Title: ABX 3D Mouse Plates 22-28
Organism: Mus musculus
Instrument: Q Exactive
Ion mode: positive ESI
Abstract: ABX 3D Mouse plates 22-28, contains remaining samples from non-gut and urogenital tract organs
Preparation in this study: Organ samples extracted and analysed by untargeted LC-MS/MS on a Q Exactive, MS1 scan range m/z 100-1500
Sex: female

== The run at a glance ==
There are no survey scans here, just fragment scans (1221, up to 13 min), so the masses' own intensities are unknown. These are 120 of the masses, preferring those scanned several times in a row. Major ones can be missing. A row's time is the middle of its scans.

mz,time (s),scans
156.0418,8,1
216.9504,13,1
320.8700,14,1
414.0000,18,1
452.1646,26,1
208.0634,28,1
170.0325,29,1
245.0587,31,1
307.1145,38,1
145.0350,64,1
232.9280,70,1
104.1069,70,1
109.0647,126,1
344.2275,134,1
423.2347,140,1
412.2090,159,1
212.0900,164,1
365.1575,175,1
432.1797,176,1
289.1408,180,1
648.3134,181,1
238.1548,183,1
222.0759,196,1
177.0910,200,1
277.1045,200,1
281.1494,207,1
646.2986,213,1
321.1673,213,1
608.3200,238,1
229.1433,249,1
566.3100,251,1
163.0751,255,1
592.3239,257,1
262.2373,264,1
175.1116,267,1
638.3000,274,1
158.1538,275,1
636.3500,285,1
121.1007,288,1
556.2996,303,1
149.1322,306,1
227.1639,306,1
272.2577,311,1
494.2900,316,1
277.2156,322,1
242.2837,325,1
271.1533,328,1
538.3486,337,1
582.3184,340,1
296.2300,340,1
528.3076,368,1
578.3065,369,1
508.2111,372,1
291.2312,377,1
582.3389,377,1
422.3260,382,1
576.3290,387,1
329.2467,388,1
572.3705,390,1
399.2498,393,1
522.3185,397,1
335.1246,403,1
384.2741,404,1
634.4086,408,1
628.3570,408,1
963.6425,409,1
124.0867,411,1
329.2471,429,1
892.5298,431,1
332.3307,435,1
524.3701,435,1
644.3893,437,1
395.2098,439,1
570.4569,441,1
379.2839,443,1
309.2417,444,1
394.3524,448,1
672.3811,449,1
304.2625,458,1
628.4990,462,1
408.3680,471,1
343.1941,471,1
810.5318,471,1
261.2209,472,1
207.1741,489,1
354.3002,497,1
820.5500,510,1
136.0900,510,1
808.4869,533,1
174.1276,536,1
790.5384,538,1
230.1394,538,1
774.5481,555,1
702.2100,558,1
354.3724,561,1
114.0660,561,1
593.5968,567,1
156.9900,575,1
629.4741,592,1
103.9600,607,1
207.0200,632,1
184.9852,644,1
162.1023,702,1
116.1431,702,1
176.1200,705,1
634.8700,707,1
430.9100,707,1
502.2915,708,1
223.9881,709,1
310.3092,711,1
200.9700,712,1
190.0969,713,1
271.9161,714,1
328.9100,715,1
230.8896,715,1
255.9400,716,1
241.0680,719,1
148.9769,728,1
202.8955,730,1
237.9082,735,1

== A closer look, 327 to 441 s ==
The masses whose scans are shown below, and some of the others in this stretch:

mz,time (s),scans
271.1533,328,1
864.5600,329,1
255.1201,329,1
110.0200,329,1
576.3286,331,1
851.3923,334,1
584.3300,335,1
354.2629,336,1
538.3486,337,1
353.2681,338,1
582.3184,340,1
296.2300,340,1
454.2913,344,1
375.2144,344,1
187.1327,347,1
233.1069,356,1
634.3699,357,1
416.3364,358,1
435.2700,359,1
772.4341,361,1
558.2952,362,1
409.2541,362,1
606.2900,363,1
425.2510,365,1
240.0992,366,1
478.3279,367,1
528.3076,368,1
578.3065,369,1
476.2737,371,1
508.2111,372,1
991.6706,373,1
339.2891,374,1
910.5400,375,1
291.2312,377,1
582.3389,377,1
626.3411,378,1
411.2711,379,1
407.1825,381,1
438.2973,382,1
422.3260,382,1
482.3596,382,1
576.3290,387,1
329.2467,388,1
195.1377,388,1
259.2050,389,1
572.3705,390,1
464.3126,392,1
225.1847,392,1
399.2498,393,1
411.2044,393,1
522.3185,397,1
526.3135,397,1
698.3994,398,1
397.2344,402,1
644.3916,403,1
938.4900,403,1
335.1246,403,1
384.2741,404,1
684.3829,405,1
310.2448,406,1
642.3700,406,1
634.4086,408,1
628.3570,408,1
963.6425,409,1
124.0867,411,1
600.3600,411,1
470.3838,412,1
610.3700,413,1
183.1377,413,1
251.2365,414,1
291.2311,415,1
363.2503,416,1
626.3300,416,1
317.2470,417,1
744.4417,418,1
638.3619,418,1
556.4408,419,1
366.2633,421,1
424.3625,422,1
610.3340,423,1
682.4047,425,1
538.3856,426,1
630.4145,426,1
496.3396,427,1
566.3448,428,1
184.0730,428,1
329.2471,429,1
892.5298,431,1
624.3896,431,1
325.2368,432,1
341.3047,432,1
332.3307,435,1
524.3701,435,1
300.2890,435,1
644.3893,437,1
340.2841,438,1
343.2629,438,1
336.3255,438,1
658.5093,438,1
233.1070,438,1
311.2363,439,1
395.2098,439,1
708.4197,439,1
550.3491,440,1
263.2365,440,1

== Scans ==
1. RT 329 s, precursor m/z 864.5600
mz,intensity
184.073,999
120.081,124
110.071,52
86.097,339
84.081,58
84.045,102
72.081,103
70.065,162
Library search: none. No formula scored well. Fragments with one fitting formula: 120.081 C8H10N+, 110.071 C5H8N3+, 86.097 C5H12N+, 84.081 C5H10N+, 84.045 C4H6NO+, 72.081 C4H10N+, 70.065 C4H8N+. Commonly read as 70.065 (proline immonium), though other structures fit.

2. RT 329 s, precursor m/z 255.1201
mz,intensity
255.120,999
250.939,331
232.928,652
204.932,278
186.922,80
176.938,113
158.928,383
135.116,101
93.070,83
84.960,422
Reads as inorganic or metal-containing ion. Confidence 0.80.

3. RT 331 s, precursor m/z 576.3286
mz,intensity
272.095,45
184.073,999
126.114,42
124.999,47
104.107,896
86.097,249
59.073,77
C28H51NO9P+; most likely C28H50NO9P as [M+H]+. No structure assigned. Confidence 0.96.
Peak assignments:
m/z 184.073 C5H15NO4P+
m/z 124.999 C2H6O4P+
m/z 104.107 C5H14NO+
m/z 86.097 C5H12N+

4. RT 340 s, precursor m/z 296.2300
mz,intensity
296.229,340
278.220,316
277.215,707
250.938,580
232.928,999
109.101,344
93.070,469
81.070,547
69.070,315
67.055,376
Best ion formula, uncertain: C18H31O3+. What was isolated is the M+1 isotope of that ion. Confidence 0.86.

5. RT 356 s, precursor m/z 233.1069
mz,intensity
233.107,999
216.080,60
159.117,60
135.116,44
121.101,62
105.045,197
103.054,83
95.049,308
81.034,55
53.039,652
C16H13N2+; most likely C16H12N2 as [M+H]+. No structure assigned. Confidence 0.88.
Peak assignments:
m/z 233.107 C16H13N2+ (precursor)
m/z 216.080 C16H10N+ (loss of NH3)
m/z 105.045 C6H5N2+
m/z 103.054 C8H7+
m/z 53.039 C4H5+

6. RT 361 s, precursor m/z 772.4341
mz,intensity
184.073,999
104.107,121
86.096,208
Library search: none. No formula scored well. Fragments with one fitting formula: 104.107 C5H14NO+, 86.096 C5H12N+.

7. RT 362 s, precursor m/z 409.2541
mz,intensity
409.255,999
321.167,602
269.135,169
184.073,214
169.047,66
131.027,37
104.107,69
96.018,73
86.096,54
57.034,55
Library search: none. No formula scored well. Fragments with one fitting formula: 104.107 C5H14NO+, 86.096 C5H12N+, 57.034 C3H5O+.

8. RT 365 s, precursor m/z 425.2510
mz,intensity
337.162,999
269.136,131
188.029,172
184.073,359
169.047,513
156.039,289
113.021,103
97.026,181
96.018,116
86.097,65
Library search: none. Candidate ion formulas, none certain: C21H38NaO7+, score 0.10. Fragments with one fitting formula: 86.097 C5H12N+.

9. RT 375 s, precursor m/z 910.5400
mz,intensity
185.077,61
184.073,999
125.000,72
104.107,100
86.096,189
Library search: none. No formula scored well. Fragments with one fitting formula: 104.107 C5H14NO+, 86.096 C5H12N+.

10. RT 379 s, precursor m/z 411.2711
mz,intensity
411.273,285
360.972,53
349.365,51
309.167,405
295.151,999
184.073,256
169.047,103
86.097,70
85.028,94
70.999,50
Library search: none. Candidate ion formulas, none certain: C21H40NaO6+, score 0.12. Fragments with one fitting formula: 86.097 C5H12N+, 85.028 C4H5O2+.

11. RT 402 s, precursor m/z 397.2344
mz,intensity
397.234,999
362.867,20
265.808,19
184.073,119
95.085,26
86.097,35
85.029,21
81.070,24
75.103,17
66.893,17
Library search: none. No formula scored well. Fragments with one fitting formula: 95.085 C7H11+, 86.097 C5H12N+, 85.029 C4H5O2+, 81.070 C6H9+.

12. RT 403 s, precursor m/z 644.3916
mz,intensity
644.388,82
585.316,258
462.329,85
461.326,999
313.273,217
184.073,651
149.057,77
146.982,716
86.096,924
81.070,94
The ion is C31H60NNaO9P+. Confidence 1.00.
Peak assignments:
m/z 644.388 C31H60NNaO9P+ (precursor)
m/z 585.316 C28H51NaO9P+ (loss of C3H9N)
m/z 461.326 C28H45O5+
m/z 313.273 C19H37O3+
m/z 149.057 C7H10NaO2+
m/z 146.982 C2H5NaO4P+
m/z 86.096 C5H12N+
m/z 81.070 C6H9+

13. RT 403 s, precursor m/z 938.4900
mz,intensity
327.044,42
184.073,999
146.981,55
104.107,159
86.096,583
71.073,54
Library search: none. No formula scored well. Fragments with one fitting formula: 104.107 C5H14NO+, 86.096 C5H12N+. Commonly read as 104.107 (choline), though other structures fit.

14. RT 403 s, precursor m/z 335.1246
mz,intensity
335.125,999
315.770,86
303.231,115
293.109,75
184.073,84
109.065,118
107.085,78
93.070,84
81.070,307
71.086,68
Best ion formula, uncertain: C19H20NaO4+. A better scan would help confirm this. Confidence 0.82.
Chance of each structure for C19H20O4 [M+Na]+:
O=C1CC(O)CCCCc2ccc(cc2)Oc2cc1ccc2O, p=8%
O=C1CCCC(O)CCc2ccc(cc2)Oc2cc1ccc2O, p=3%
none of these, p=89%
Peak assignments:
m/z 335.125 C19H20NaO4+ (precursor)
m/z 109.065 C7H9O+
m/z 107.085 C8H11+
m/z 93.070 C7H9+
m/z 81.070 C6H9+
m/z 71.086 C5H11+

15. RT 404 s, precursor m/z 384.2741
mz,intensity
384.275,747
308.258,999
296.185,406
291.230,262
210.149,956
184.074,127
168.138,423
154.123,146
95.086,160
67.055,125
The ion is C21H38NO5+. Confidence 0.96.
Peak assignments:
m/z 384.275 C21H38NO5+ (precursor)
m/z 308.258 C19H34NO2+ (loss of C2H4O3)
m/z 296.185 C16H26NO4+ (loss of C5H12O)
m/z 210.149 C12H20NO2+
m/z 168.138 C10H18NO+
m/z 154.123 C9H16NO+
m/z 95.086 C7H11+
m/z 67.055 C5H7+

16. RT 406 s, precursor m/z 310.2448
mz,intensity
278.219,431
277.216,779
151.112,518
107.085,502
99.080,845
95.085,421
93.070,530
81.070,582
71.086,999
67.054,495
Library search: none. No formula scored well. Losses from the precursor: CH4O to 278.219. Fragments with one fitting formula: 107.085 C8H11+, 99.080 C6H11O+, 95.085 C7H11+, 93.070 C7H9+, 81.070 C6H9+, 71.086 C5H11+, 67.054 C5H7+.

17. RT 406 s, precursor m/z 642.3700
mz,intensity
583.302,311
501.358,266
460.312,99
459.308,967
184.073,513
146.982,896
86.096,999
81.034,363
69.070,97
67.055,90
Best ion formula, uncertain: C31H58NNaO9P+. Confidence 0.77.
Peak assignments:
m/z 146.982 C2H5NaO4P+
m/z 86.096 C5H12N+
m/z 81.034 C5H5O+
m/z 69.070 C5H9+
m/z 67.055 C5H7+

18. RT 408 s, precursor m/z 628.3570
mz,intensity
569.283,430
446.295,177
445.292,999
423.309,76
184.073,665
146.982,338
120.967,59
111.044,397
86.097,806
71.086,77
The ion is C30H56NNaO9P+. Confidence 0.98. Class: Glycerophospholipids.
Peak assignments:
m/z 569.283 C27H47NaO9P+ (loss of C3H9N)
m/z 423.309 C23H44NaO5+
m/z 146.982 C2H5NaO4P+
m/z 111.044 C6H7O2+
m/z 86.097 C5H12N+
m/z 71.086 C5H11+

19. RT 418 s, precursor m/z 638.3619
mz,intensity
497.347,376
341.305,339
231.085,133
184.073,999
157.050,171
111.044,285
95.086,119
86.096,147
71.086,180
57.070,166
The ion is C30H57NO11P+. Confidence 0.94. Class: Glycerophospholipids.
Peak assignments:
m/z 497.347 C28H49O7+
m/z 341.305 C21H41O3+
m/z 231.085 C10H15O6+
m/z 184.073 C5H15NO4P+
m/z 157.050 C7H9O4+
m/z 111.044 C6H7O2+
m/z 95.086 C7H11+
m/z 86.096 C5H12N+
m/z 71.086 C5H11+
m/z 57.070 C4H9+

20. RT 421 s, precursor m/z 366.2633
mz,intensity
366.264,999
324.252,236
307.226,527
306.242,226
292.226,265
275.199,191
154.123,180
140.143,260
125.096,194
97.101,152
The ion is C21H36NO4+. Confidence 0.99.
Peak assignments:
m/z 366.264 C21H36NO4+ (precursor)
m/z 324.252 C19H34NO3+ (loss of C2H2O)
m/z 307.226 C19H31O3+ (loss of C2H5NO)
m/z 306.242 C19H32NO2+ (loss of C2H4O2)
m/z 292.226 C18H30NO2+ (loss of C3H6O2)
m/z 275.199 C18H27O2+ (loss of C3H9NO2)
m/z 154.123 C9H16NO+
m/z 140.143 C9H18N+
m/z 125.096 C8H13O+
m/z 97.101 C7H13+

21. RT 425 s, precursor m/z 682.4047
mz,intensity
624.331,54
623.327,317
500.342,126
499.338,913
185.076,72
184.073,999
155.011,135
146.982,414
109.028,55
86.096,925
The ion is C34H62NNaO9P+. Confidence 0.91. Class: Glycerophospholipids.
Peak assignments:
m/z 146.982 C2H5NaO4P+
m/z 109.028 C6H5O2+
m/z 86.096 C5H12N+

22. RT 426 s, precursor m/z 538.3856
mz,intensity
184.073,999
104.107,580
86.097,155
[M+H]+ of LPC 19:0, C27H56NO7P (rule-based lipid annotation).
Peak assignments:
m/z 184.073 C5H15NO4P+
m/z 104.107 C5H14NO+
m/z 86.097 C5H12N+

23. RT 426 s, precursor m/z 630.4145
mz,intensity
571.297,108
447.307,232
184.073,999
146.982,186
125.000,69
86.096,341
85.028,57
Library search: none. No formula scored well. Fragments with one fitting formula: 86.096 C5H12N+, 85.028 C4H5O2+.

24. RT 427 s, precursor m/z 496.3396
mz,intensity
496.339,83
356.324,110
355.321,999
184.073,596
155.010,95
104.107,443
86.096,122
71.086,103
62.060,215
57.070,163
The ion is C24H51NO7P+. Confidence 1.00.
Peak assignments:
m/z 496.339 C24H51NO7P+ (precursor)
m/z 355.321 C22H43O3+
m/z 184.073 C5H15NO4P+
m/z 155.010 C3H8O5P+
m/z 104.107 C5H14NO+
m/z 86.096 C5H12N+
m/z 71.086 C5H11+
m/z 62.060 C2H8NO+
m/z 57.070 C4H9+

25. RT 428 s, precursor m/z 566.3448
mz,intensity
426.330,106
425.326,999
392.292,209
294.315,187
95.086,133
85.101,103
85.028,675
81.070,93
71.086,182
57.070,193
The ion is C27H53NO9P+. Confidence 0.96.
Peak assignments:
m/z 425.326 C25H45O5+
m/z 392.292 C20H43NO4P+
m/z 294.315 C20H40N+
m/z 95.086 C7H11+
m/z 85.101 C6H13+
m/z 85.028 C4H5O2+
m/z 81.070 C6H9+
m/z 71.086 C5H11+
m/z 57.070 C4H9+

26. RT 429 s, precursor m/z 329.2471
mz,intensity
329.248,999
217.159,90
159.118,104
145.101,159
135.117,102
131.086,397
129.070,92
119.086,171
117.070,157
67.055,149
The ion is C22H33O2+. Confidence 1.00.
Peak assignments:
m/z 329.248 C22H33O2+ (precursor)
m/z 217.159 C15H21O+
m/z 159.118 C12H15+
m/z 145.101 C11H13+
m/z 135.117 C10H15+
m/z 131.086 C10H11+
m/z 129.070 C10H9+
m/z 119.086 C9H11+
m/z 117.070 C9H9+
m/z 67.055 C5H7+

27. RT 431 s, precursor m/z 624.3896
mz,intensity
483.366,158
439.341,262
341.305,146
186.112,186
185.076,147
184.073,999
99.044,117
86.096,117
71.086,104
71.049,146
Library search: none. Candidate ion formulas, none certain: C37H54NO7+, score 0.21. Fragments with one fitting formula: 99.044 C5H7O2+, 86.096 C5H12N+, 71.086 C5H11+, 71.049 C4H7O+.

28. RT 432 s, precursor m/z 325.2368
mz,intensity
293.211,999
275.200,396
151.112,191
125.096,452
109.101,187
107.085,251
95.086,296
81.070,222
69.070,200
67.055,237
C19H33O4+; most likely C19H32O4 as [M+H]+. No structure assigned. Confidence 0.87.
Peak assignments:
m/z 293.211 C18H29O3+ (loss of CH4O)
m/z 275.200 C18H27O2+
m/z 151.112 C10H15O+
m/z 125.096 C8H13O+
m/z 109.101 C8H13+
m/z 107.085 C8H11+
m/z 95.086 C7H11+
m/z 81.070 C6H9+
m/z 69.070 C5H9+
m/z 67.055 C5H7+

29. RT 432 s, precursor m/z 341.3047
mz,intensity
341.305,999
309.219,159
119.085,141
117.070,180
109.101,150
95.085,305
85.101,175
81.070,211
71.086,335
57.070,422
The ion is C21H41O3+. Confidence 1.00.
Peak assignments:
m/z 341.305 C21H41O3+ (precursor)
m/z 119.085 C9H11+
m/z 117.070 C9H9+
m/z 109.101 C8H13+
m/z 95.085 C7H11+
m/z 85.101 C6H13+
m/z 81.070 C6H9+
m/z 71.086 C5H11+
m/z 57.070 C4H9+

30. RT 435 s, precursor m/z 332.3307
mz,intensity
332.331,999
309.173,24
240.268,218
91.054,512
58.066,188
The ion is C23H42N+. Confidence 1.00. Class: Benzene and substituted derivatives.
Peak assignments:
m/z 332.331 C23H42N+ (precursor)
m/z 240.268 C16H34N+ (loss of C7H8)
m/z 91.054 C7H7+
m/z 58.066 C3H8N+

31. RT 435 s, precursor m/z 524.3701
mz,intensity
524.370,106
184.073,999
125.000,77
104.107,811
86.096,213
Fragments are those of a lysophosphatidylcholine. Mass fits LPC 18:0, C26H54NO7P, as [M+H]+.
Peak assignments:
m/z 524.370 C26H55NO7P+ (precursor)
m/z 184.073 C5H15NO4P+
m/z 125.000 C2H6O4P+
m/z 104.107 C5H14NO+
m/z 86.096 C5H12N+

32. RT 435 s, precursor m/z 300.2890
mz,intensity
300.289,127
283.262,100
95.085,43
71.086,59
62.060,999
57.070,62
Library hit: Palmitoylethanolamide; C18H37NO2; [M+H]+; CCCCCCCCCCCCCCCC(=O)NCCO. Chain isomers are possible.
Peak assignments:
m/z 300.289 C18H38NO2+ (precursor)
m/z 283.262 C18H35O2+ (loss of NH3)
m/z 95.085 C7H11+
m/z 71.086 C5H11+
m/z 62.060 C2H8NO+
m/z 57.070 C4H9+

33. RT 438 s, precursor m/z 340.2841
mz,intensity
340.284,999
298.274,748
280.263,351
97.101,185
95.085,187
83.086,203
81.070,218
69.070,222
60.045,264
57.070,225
The ion is C20H38NO3+. Confidence 1.00.
Peak assignments:
m/z 340.284 C20H38NO3+ (precursor)
m/z 298.274 C18H36NO2+ (loss of C2H2O)
m/z 280.263 C18H34NO+ (loss of C2H4O2)
m/z 97.101 C7H13+
m/z 95.085 C7H11+
m/z 83.086 C6H11+
m/z 81.070 C6H9+
m/z 69.070 C5H9+
m/z 60.045 C2H6NO+
m/z 57.070 C4H9+

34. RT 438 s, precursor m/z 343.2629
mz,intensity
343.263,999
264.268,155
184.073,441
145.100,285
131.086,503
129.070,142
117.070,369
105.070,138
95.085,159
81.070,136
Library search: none. No formula scored well. Fragments with one fitting formula: 131.086 C10H11+, 129.070 C10H9+, 117.070 C9H9+, 105.070 C8H9+, 95.085 C7H11+, 81.070 C6H9+.

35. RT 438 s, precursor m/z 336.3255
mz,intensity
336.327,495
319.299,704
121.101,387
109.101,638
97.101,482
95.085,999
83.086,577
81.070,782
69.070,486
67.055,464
C22H42NO+; most likely C22H41NO as [M+H]+. No structure assigned. Confidence 0.93.
Peak assignments:
m/z 336.327 C22H42NO+ (precursor)
m/z 319.299 C22H39O+ (loss of NH3)
m/z 121.101 C9H13+
m/z 109.101 C8H13+
m/z 97.101 C7H13+
m/z 95.085 C7H11+
m/z 83.086 C6H11+
m/z 81.070 C6H9+
m/z 69.070 C5H9+
m/z 67.055 C5H7+

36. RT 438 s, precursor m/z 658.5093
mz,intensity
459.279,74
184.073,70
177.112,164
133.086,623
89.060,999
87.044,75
C33H72NO11+; most likely C33H68O11 as [M+NH4]+. No structure assigned. Confidence 0.78. Class: Organooxygen compounds.
Chance of each structure for C33H68O11 [M+NH4]+:
C13-Alcohol-10-ethoxylate, CCCCCCCCCCCCCOCCOCCOCCOCCOCCOCCOCCOCCOCCOCCO, p=23%
CCCCCCCCCCCC(C)OCCOCCOCCOCCOCCOCCOCCOCCOCCOCCO, p=20%
CC(C)CCCCCCCCCCOCCOCCOCCOCCOCCOCCOCCOCCOCCOCCO, p=5%
none of these, p=52%
Peak assignments:
m/z 459.279 C20H43O11+
m/z 177.112 C8H17O4+
m/z 133.086 C6H13O3+
m/z 89.060 C4H9O2+
m/z 87.044 C4H7O2+

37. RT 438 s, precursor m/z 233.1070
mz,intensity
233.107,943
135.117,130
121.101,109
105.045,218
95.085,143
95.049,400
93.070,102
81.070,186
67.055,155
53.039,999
C16H13N2+; most likely C16H12N2 as [M+H]+. No structure assigned. Confidence 0.86.
Peak assignments:
m/z 233.107 C16H13N2+ (precursor)
m/z 105.045 C6H5N2+
m/z 67.055 C5H7+
m/z 53.039 C4H5+

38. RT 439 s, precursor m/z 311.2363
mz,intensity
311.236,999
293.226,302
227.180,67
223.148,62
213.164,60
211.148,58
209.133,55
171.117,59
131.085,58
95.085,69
The ion is C22H31O+. Confidence 0.99.
Peak assignments:
m/z 311.236 C22H31O+ (precursor)
m/z 293.226 C22H29+ (loss of H2O)
m/z 227.180 C17H23+ (loss of C5H8O)
m/z 223.148 C17H19+ (loss of C5H12O)
m/z 213.164 C16H21+ (loss of C6H10O)
m/z 211.148 C16H19+
m/z 209.133 C16H17+
m/z 171.117 C13H15+
m/z 131.085 C10H11+
m/z 95.085 C7H11+

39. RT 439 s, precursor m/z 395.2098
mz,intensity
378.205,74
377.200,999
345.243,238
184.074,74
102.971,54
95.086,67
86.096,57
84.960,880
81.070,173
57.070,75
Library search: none. No formula scored well. Losses from the precursor: H2O to 377.200. Fragments with one fitting formula: 95.086 C7H11+, 86.096 C5H12N+, 81.070 C6H9+.

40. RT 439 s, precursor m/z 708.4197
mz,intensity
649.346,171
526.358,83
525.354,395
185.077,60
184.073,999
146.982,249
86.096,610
Best ion formula, uncertain: C36H64NNaO9P+. Confidence 0.65.
Peak assignments:
m/z 649.346 C33H55NaO9P+ (loss of C3H9N)
m/z 146.982 C2H5NaO4P+
m/z 86.096 C5H12N+

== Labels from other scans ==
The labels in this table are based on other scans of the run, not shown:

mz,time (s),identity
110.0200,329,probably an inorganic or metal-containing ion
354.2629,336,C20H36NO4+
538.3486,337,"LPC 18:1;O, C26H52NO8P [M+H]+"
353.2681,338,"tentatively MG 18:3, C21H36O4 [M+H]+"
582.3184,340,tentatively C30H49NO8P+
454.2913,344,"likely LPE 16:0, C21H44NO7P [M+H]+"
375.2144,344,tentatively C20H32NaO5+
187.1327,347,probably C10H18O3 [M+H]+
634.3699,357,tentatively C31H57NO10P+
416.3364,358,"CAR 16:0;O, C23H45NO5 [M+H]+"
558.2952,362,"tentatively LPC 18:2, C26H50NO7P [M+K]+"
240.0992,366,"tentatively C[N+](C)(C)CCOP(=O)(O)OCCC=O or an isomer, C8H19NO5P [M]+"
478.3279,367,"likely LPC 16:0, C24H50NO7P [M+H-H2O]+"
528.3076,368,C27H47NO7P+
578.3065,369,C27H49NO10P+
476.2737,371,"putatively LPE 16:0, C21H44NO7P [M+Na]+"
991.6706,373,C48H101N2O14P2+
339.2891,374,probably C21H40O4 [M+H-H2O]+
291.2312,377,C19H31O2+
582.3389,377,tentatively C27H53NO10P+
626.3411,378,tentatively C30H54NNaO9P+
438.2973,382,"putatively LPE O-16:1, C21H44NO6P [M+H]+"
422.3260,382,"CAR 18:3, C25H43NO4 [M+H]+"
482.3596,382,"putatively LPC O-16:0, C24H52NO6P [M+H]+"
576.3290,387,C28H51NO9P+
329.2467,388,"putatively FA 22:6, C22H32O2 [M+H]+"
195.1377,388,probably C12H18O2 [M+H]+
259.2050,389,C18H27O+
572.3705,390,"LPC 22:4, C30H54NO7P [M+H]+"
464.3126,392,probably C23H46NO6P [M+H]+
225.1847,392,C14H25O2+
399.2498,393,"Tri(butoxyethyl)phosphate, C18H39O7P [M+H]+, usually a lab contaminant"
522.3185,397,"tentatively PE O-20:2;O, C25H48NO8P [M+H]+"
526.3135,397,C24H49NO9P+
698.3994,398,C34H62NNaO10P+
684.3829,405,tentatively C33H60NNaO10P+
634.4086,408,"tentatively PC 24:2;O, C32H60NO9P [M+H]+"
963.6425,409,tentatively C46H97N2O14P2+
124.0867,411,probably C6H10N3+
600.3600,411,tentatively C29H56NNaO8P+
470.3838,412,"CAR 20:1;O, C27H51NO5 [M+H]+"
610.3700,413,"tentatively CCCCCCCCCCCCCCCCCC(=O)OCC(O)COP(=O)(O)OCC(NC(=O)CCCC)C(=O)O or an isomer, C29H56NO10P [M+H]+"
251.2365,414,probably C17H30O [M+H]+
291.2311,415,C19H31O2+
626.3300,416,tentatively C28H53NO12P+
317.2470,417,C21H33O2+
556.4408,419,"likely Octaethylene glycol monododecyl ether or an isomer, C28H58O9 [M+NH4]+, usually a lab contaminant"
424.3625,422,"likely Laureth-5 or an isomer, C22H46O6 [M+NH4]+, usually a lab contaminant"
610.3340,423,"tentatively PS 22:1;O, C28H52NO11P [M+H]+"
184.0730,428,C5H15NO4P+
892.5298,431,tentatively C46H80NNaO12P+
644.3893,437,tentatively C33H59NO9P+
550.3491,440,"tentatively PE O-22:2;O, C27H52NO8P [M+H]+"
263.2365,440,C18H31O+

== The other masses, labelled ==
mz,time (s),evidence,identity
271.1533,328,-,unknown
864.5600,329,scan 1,unknown
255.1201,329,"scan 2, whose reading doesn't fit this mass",unknown
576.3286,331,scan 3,probably C28H50NO9P [M+H]+
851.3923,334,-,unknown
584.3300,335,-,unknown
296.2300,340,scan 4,perhaps an isotope peak of C18H31O3+
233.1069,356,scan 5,probably C16H12N2 [M+H]+
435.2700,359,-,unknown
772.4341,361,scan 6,unknown
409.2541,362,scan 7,unknown
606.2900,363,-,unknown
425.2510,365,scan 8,unknown
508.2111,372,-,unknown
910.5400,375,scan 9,unknown
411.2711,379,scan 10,unknown
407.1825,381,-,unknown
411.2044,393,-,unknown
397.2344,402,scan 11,unknown
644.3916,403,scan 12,C31H60NNaO9P+
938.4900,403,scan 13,unknown
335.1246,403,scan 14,tentatively C19H20NaO4+
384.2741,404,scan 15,C21H38NO5+
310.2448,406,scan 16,unknown
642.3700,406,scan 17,tentatively C31H58NNaO9P+
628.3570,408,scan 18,C30H56NNaO9P+
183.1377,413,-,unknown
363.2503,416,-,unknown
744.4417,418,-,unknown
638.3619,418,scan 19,C30H57NO11P+
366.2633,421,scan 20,C21H36NO4+
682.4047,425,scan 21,C34H62NNaO9P+
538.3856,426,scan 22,"LPC 19:0, C27H56NO7P [M+H]+"
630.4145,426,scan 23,unknown
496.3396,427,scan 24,C24H51NO7P+
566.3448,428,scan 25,C27H53NO9P+
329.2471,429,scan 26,C22H33O2+
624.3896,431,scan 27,unknown
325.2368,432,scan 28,probably C19H32O4 [M+H]+
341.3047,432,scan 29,C21H41O3+
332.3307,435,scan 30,C23H42N+
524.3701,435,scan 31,"LPC 18:0, C26H54NO7P [M+H]+"
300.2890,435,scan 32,"putatively Palmitoylethanolamide or an isomer, C18H37NO2 [M+H]+"
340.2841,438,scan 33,C20H38NO3+
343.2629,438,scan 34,unknown
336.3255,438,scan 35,probably C22H41NO [M+H]+
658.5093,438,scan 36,probably C33H68O11 [M+NH4]+
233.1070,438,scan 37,probably C16H12N2 [M+H]+
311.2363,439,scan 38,C22H31O+
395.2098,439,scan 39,unknown
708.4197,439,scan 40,tentatively C36H64NNaO9P+